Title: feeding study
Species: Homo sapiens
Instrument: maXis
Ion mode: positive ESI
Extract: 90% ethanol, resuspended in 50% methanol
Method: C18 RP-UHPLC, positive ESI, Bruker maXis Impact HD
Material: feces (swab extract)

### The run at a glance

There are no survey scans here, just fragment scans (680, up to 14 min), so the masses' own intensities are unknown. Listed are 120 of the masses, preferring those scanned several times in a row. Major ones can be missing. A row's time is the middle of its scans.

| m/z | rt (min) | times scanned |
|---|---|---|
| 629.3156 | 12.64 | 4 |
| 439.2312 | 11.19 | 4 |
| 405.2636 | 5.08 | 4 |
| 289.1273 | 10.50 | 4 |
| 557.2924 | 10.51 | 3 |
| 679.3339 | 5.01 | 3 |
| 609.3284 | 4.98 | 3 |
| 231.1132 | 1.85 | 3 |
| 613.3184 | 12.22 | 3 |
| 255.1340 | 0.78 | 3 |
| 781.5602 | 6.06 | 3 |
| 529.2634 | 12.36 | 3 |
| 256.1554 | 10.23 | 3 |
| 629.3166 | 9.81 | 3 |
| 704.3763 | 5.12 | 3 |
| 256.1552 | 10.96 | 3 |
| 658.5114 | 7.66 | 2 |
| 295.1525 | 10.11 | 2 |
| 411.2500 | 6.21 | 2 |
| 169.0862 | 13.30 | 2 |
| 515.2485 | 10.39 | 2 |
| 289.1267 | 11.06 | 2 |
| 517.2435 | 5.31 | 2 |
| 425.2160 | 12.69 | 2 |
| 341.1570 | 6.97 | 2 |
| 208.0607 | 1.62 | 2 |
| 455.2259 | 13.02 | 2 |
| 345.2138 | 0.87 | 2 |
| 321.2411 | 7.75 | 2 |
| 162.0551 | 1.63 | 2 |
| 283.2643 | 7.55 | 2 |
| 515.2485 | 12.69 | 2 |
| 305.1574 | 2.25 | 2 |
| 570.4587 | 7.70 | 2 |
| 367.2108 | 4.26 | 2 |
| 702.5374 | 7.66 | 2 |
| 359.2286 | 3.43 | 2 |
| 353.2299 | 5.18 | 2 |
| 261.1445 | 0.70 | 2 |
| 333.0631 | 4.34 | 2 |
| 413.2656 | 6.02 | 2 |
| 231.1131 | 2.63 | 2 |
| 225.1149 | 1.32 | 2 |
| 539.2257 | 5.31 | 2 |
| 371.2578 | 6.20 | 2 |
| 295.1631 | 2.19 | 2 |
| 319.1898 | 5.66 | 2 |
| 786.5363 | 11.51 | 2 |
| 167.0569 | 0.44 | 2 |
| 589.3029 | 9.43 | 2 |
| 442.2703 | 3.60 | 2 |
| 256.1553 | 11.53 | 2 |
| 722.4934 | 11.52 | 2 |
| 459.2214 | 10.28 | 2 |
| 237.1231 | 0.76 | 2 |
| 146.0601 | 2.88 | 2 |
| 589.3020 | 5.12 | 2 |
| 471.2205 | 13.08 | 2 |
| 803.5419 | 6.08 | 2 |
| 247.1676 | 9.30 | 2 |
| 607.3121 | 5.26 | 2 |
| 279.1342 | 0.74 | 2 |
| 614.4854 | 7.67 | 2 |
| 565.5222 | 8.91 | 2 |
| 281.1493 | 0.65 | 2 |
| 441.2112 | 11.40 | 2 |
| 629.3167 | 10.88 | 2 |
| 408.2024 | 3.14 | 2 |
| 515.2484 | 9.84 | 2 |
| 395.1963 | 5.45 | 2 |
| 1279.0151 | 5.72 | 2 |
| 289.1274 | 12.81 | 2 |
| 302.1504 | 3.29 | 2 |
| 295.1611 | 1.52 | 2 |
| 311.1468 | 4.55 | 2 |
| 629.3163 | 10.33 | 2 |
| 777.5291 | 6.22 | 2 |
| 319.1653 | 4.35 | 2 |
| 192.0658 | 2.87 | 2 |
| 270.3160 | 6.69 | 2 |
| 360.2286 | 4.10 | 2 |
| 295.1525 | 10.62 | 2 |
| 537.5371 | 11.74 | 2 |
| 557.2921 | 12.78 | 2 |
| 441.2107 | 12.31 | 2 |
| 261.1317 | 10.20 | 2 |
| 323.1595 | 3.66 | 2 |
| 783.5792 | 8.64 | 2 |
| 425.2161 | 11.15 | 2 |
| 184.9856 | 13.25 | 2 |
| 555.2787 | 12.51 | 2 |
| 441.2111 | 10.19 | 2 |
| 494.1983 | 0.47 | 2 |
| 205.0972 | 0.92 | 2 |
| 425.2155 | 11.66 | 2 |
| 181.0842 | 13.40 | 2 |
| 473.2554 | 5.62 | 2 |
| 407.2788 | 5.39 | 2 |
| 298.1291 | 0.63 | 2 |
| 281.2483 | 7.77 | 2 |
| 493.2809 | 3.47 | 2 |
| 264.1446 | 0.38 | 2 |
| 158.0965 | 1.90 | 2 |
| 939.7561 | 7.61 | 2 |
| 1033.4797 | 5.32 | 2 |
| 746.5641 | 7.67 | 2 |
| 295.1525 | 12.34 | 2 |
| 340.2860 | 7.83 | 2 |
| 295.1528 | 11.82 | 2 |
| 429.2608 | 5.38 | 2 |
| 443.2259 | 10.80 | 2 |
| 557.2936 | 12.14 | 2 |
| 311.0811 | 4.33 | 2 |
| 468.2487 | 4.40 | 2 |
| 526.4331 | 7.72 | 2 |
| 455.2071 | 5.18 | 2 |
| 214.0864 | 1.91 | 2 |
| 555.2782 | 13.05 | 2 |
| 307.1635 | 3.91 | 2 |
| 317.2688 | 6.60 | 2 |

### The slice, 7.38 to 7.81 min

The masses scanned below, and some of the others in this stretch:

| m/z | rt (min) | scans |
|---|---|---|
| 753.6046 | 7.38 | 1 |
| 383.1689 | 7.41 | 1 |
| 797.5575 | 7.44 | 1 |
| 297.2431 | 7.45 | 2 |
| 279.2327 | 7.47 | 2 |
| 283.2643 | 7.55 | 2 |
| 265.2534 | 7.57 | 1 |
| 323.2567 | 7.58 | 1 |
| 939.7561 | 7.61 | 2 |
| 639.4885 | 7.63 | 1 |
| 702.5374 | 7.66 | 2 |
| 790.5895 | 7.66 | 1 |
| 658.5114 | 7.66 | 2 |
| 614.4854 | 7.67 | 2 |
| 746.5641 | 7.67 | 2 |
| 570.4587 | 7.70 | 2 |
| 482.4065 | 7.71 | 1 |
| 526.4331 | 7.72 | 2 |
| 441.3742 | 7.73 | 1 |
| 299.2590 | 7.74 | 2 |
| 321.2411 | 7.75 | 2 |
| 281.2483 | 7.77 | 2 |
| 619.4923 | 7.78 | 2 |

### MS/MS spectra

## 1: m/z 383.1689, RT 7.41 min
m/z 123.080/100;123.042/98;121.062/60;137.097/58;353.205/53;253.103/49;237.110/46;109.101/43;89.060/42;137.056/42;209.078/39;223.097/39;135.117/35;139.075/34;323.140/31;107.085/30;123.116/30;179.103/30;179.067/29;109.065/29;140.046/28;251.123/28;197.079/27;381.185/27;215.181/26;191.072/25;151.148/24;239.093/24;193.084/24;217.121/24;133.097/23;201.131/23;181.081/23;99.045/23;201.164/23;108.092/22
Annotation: Best ion formula, uncertain: C19H27O8+. This scan alone may not settle the call.

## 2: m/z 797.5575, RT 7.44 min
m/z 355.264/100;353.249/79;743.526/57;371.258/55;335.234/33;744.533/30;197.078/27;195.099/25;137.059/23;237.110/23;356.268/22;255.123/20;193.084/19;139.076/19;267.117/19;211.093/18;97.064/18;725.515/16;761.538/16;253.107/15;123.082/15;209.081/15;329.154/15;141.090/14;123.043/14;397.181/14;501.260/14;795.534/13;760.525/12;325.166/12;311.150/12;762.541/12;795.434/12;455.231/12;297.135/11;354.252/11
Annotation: Precursor loses 2 H2O to 761.538, 3 H2O to 743.526.

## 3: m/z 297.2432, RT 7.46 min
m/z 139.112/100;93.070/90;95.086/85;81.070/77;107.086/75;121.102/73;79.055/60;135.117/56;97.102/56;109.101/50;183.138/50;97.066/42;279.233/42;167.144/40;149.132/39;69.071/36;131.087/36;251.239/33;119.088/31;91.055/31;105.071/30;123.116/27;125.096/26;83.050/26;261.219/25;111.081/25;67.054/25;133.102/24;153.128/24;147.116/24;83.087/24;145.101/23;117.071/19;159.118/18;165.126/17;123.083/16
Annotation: Fragments: 139.112 C9H15O+, 93.070 C7H9+. Probably FA 18:2;O, C18H32O3, as [M+H]+.

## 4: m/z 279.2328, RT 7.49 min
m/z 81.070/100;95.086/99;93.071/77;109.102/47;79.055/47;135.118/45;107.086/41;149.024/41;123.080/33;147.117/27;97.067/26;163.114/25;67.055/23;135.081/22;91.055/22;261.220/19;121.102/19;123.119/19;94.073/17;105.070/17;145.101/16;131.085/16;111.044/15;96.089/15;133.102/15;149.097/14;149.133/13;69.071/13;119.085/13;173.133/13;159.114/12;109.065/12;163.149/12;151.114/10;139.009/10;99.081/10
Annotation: Elutes with scan 3, and together they fit one molecule, C18H32O3, as [M+H]+ there and [M+H-H2O]+ here. Without that clue: Assigned product ions: 135.118 C10H15+, 109.102 C8H13+, 95.086 C7H11+, 93.071 C7H9+, 81.070 C6H9+, 79.055 C6H7+. Probably FA 18:3, C18H30O2, as [M+H]+.

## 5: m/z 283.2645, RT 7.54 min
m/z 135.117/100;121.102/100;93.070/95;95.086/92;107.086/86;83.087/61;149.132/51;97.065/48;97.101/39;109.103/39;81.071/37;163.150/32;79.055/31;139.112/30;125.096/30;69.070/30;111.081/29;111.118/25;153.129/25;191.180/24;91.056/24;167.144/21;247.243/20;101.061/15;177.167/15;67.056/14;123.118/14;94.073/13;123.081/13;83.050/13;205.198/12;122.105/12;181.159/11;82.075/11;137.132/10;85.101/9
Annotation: Fragments: 135.117 C10H15+, 121.102 C9H13+, 93.070 C7H9+. The ion is C18H35O2+.

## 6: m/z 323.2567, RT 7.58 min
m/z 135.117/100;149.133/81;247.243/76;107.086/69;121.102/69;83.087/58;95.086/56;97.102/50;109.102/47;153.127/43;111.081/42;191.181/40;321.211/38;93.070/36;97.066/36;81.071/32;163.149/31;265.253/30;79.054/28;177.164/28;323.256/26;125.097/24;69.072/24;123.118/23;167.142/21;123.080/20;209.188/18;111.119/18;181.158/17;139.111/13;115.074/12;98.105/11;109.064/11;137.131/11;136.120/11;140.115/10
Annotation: Peaks explained: 247.243 C18H31+, 149.133 C11H17+, 135.117 C10H15+, 121.102 C9H13+, 107.086 C8H11+, 83.087 C6H11+. Best ion formula, uncertain: C18H36NaO3+.
Possible structures for C18H36O3 [M+Na]+ (probability): 18-hydroxyoctadecanoic acid, O=C(O)CCCCCCCCCCCCCCCCCO: 0.24; 10(S)-Hydroxyoctadecanoic acid, CCCCCCCCC(O)CCCCCCCCC(=O)O: 0.11; 9-hydroxy-octadecanoate, CCCCCCCCCC(O)CCCCCCCC(=O)O: 0.04; 11-Hydroxystearic acid, CCCCCCCC(O)CCCCCCCCCC(=O)O: 0.04; other: 0.57

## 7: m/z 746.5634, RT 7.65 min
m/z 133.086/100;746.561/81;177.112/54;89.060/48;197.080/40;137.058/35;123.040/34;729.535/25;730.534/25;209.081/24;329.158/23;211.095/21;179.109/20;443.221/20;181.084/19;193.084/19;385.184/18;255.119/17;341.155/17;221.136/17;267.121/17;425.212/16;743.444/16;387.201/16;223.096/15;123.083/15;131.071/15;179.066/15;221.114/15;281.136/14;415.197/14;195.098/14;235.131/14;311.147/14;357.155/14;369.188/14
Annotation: Peaks explained: 177.112 C8H17O4+, 133.086 C6H13O3+. Best ion formula, uncertain: C37H80NO13+.

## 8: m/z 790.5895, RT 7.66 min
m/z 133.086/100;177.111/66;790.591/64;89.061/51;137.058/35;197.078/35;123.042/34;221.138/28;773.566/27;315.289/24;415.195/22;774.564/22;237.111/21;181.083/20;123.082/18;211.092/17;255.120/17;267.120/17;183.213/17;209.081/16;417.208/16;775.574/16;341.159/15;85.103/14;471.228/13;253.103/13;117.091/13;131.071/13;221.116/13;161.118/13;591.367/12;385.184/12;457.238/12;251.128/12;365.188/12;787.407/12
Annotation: Precursor loses NH3 to 773.566. Fragments with one fitting formula: 89.061 C4H9O2+. Possible markers: 89.061 (polyethylene glycol unit).

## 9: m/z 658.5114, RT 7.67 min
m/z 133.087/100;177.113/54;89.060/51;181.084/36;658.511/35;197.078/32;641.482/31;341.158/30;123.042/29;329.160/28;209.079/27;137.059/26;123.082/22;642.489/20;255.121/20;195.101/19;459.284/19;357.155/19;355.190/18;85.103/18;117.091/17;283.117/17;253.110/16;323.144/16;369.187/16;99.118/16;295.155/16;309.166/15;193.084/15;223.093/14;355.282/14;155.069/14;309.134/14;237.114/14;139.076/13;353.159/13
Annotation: Fragment formulas: 177.113 C8H17O4+, 133.087 C6H13O3+, 89.060 C4H9O2+. [M+NH4]+ of C33H68O11; a weak lead is C13-Alcohol-10-ethoxylate, CCCCCCCCCCCCCOCCOCCOCCOCCOCCOCCOCCOCCOCCOCCO or something close to it.
Possible structures for C33H68O11 [M+NH4]+ (probability): C13-Alcohol-10-ethoxylate, CCCCCCCCCCCCCOCCOCCOCCOCCOCCOCCOCCOCCOCCOCCO: 0.23; CCCCCCCOCCOCCOCCOCCOCC(O)COCCOCCOCCOCCOCCCCCCC: 0.05; CCCCCCCCCCCC(C)OCCOCCOCCOCCOCCOCCOCCOCCOCCOCCO: 0.04; CCCCCCCOCCOCCOCCOCCOCCOCCOCCOCCOCCOCCOCCCCCC: 0.03; other: 0.65

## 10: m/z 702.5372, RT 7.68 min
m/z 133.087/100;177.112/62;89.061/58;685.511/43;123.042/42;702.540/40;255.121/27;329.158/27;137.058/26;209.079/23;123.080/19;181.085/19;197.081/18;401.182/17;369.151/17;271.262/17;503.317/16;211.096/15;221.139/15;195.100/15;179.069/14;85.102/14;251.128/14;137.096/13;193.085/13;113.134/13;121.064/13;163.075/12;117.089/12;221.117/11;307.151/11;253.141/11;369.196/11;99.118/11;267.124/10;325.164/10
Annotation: Assigned ions: 685.511 C35H73O12+, 329.158 C16H25O7+, 255.121 C13H19O5+, 177.112 C8H17O4+, 133.087 C6H13O3+, 89.061 C4H9O2+. Best ion formula, uncertain: C35H76NO12+. Likely class: Organooxygen compounds.
Possible structures for C35H72O12 [M+NH4]+ (probability): CCCCCCCCCCCCCOCCOCCOCCOCCOCCOCCOCCOCCOCCOCCOCCO: 0.21; CC(C)CCCCCCCCCCOCCOCCOCCOCCOCCOCCOCCOCCOCCOCCOCCO: 0.06; other: 0.73

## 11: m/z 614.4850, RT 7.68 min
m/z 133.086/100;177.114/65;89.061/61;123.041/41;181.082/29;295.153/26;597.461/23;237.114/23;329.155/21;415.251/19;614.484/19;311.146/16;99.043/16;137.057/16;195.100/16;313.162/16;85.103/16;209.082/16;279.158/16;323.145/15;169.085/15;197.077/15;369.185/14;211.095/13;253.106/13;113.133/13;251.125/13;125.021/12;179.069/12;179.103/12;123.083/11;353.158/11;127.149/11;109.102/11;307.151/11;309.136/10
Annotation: Peaks explained: 295.153 C16H23O5+, 133.086 C6H13O3+, 89.061 C4H9O2+. Best ion formula, uncertain: C31H68NO10+.

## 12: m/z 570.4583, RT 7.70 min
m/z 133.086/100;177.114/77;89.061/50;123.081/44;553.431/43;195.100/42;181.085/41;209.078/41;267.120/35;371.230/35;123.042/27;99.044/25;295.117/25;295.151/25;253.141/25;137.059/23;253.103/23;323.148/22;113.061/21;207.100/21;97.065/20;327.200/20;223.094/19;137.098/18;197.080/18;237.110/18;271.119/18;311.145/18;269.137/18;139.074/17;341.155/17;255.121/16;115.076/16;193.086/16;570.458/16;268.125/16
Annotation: The ion is C29H64NO9+. This scan alone may not settle the call.

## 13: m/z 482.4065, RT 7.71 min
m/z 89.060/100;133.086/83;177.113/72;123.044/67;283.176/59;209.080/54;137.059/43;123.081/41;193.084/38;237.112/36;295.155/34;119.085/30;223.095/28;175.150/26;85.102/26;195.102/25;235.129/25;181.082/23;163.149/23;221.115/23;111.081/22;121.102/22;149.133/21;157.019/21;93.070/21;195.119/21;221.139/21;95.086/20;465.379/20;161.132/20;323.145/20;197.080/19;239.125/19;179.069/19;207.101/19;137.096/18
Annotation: Best ion formula, uncertain: C25H56NO7+. The call may need more than this one scan.
Possible structures for C25H52O7 [M+NH4]+ (probability): CCCCCCCCCCCCCOCCOCCOCCOCCOCCOCCO: 0.16; CCCCCCCCCCCC(C)OCCOCCOCCOCCOCCOCCO (in silico): 0.03; other: 0.81

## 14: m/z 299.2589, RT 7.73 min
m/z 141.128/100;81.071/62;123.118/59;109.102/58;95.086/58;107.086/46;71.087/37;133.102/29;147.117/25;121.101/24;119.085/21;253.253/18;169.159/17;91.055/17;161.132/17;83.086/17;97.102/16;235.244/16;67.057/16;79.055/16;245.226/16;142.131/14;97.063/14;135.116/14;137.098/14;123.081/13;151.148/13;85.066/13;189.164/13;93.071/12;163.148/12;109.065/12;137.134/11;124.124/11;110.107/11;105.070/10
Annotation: [M+H]+ of C18H34O3; best candidate, uncertain: 10-Oxooctadecanoic acid, CCCCCCCCC(=O)CCCCCCCCC(=O)O.
Possible structures for C18H34O3 [M+H]+ (probability): 10-Oxooctadecanoic acid, CCCCCCCCC(=O)CCCCCCCCC(=O)O: 0.64; other: 0.36

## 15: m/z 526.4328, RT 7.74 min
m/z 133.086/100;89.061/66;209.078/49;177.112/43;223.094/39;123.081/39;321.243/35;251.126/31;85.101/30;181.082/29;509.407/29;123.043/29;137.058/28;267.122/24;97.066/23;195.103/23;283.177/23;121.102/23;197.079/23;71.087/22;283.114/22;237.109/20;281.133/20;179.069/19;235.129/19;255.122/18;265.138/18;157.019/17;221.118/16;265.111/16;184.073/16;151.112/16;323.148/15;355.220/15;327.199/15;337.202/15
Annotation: Best ion formula, uncertain: C27H60NO8+. The call may need more than this one scan.

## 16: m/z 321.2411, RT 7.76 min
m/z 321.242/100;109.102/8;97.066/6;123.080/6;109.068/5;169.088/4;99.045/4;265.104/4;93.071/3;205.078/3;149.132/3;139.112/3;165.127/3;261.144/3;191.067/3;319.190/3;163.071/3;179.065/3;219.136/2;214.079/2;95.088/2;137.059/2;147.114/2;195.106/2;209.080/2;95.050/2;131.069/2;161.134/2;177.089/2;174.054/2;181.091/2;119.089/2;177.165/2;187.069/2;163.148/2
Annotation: Comes out with scan 14, and together they fit one molecule, C18H34O3, as [M+H]+ there and [M+Na]+ here. [M+Na]+ of C18H34O3; best candidate, uncertain: 10-Oxooctadecanoic acid, CCCCCCCCC(=O)CCCCCCCCC(=O)O. This ion alone may not settle the call.

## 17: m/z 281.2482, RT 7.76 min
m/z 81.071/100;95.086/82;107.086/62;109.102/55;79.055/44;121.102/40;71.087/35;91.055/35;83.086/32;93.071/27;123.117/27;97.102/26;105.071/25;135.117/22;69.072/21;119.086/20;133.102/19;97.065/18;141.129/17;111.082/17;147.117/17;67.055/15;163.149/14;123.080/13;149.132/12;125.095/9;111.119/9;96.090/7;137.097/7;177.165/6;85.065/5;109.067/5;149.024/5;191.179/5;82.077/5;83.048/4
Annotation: Comes out with scan 14, and the two masses fit one molecule, C18H34O3, as [M+H]+ there and [M+H-H2O]+ here. Assigned ions: 107.086 C8H11+, 95.086 C7H11+, 81.071 C6H9+. Tentatively the lipid FA 18:1;O (C18H34O3, [M+H-H2O]+).

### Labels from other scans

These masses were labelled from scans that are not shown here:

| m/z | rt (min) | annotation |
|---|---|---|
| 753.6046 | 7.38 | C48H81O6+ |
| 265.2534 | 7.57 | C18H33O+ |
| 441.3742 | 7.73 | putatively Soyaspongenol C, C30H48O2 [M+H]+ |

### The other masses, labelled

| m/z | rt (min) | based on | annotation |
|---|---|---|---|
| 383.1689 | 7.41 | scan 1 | tentatively C19H27O8+ |
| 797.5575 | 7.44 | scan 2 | not assigned |
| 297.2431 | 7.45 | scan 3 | likely FA 18:2;O, C18H32O3 [M+H]+ |
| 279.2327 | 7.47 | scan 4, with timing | likely FA 18:3, C18H30O2 [M+H]+, though it may just be [M+H-H2O]+ of the molecule that gives 297.2431 (likely FA 18:2;O) |
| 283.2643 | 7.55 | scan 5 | C18H35O2+ |
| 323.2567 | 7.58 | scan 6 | tentatively C18H36NaO3+ |
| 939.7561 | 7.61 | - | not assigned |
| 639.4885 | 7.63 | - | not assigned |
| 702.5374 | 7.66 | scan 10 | tentatively C35H76NO12+, in a PEG-type series, so probably a contaminant |
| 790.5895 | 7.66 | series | probably a PEG-type polymer or detergent, one of a series with steps of C2H4O |
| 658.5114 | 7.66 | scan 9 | tentatively C13-Alcohol-10-ethoxylate or an isomer, C33H68O11 [M+NH4]+, usually a lab contaminant |
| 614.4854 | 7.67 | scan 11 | tentatively C31H68NO10+, in a PEG-type series, so probably a contaminant |
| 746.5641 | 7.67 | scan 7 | tentatively C37H80NO13+, in a PEG-type series, so probably a contaminant |
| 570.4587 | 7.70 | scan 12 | probably C29H64NO9+, in a PEG-type series, so probably a contaminant |
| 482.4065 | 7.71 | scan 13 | tentatively C25H56NO7+, in a PEG-type series, so probably a contaminant |
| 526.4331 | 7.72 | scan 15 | tentatively C27H60NO8+, in a PEG-type series, so probably a contaminant |
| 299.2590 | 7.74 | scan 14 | tentatively 10-Oxooctadecanoic acid, C18H34O3 [M+H]+ |
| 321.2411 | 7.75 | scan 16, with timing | probably [M+Na]+ of the molecule that gives 299.2590 (tentatively 10-Oxooctadecanoic acid) |
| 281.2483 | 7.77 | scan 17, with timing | probably [M+H-H2O]+ of the molecule that gives 299.2590 (tentatively 10-Oxooctadecanoic acid) |
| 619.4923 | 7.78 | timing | probably [2M+Na]+ of the molecule that gives 299.2590 (tentatively 10-Oxooctadecanoic acid) |

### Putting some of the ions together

- At 7.74 min, 4 masses probably come from one molecule, tentatively 10-Oxooctadecanoic acid (C18H34O3): 299.2590 [M+H]+, 321.2411 [M+Na]+, 281.2483 [M+H-H2O]+ and 619.4923 [2M+Na]+.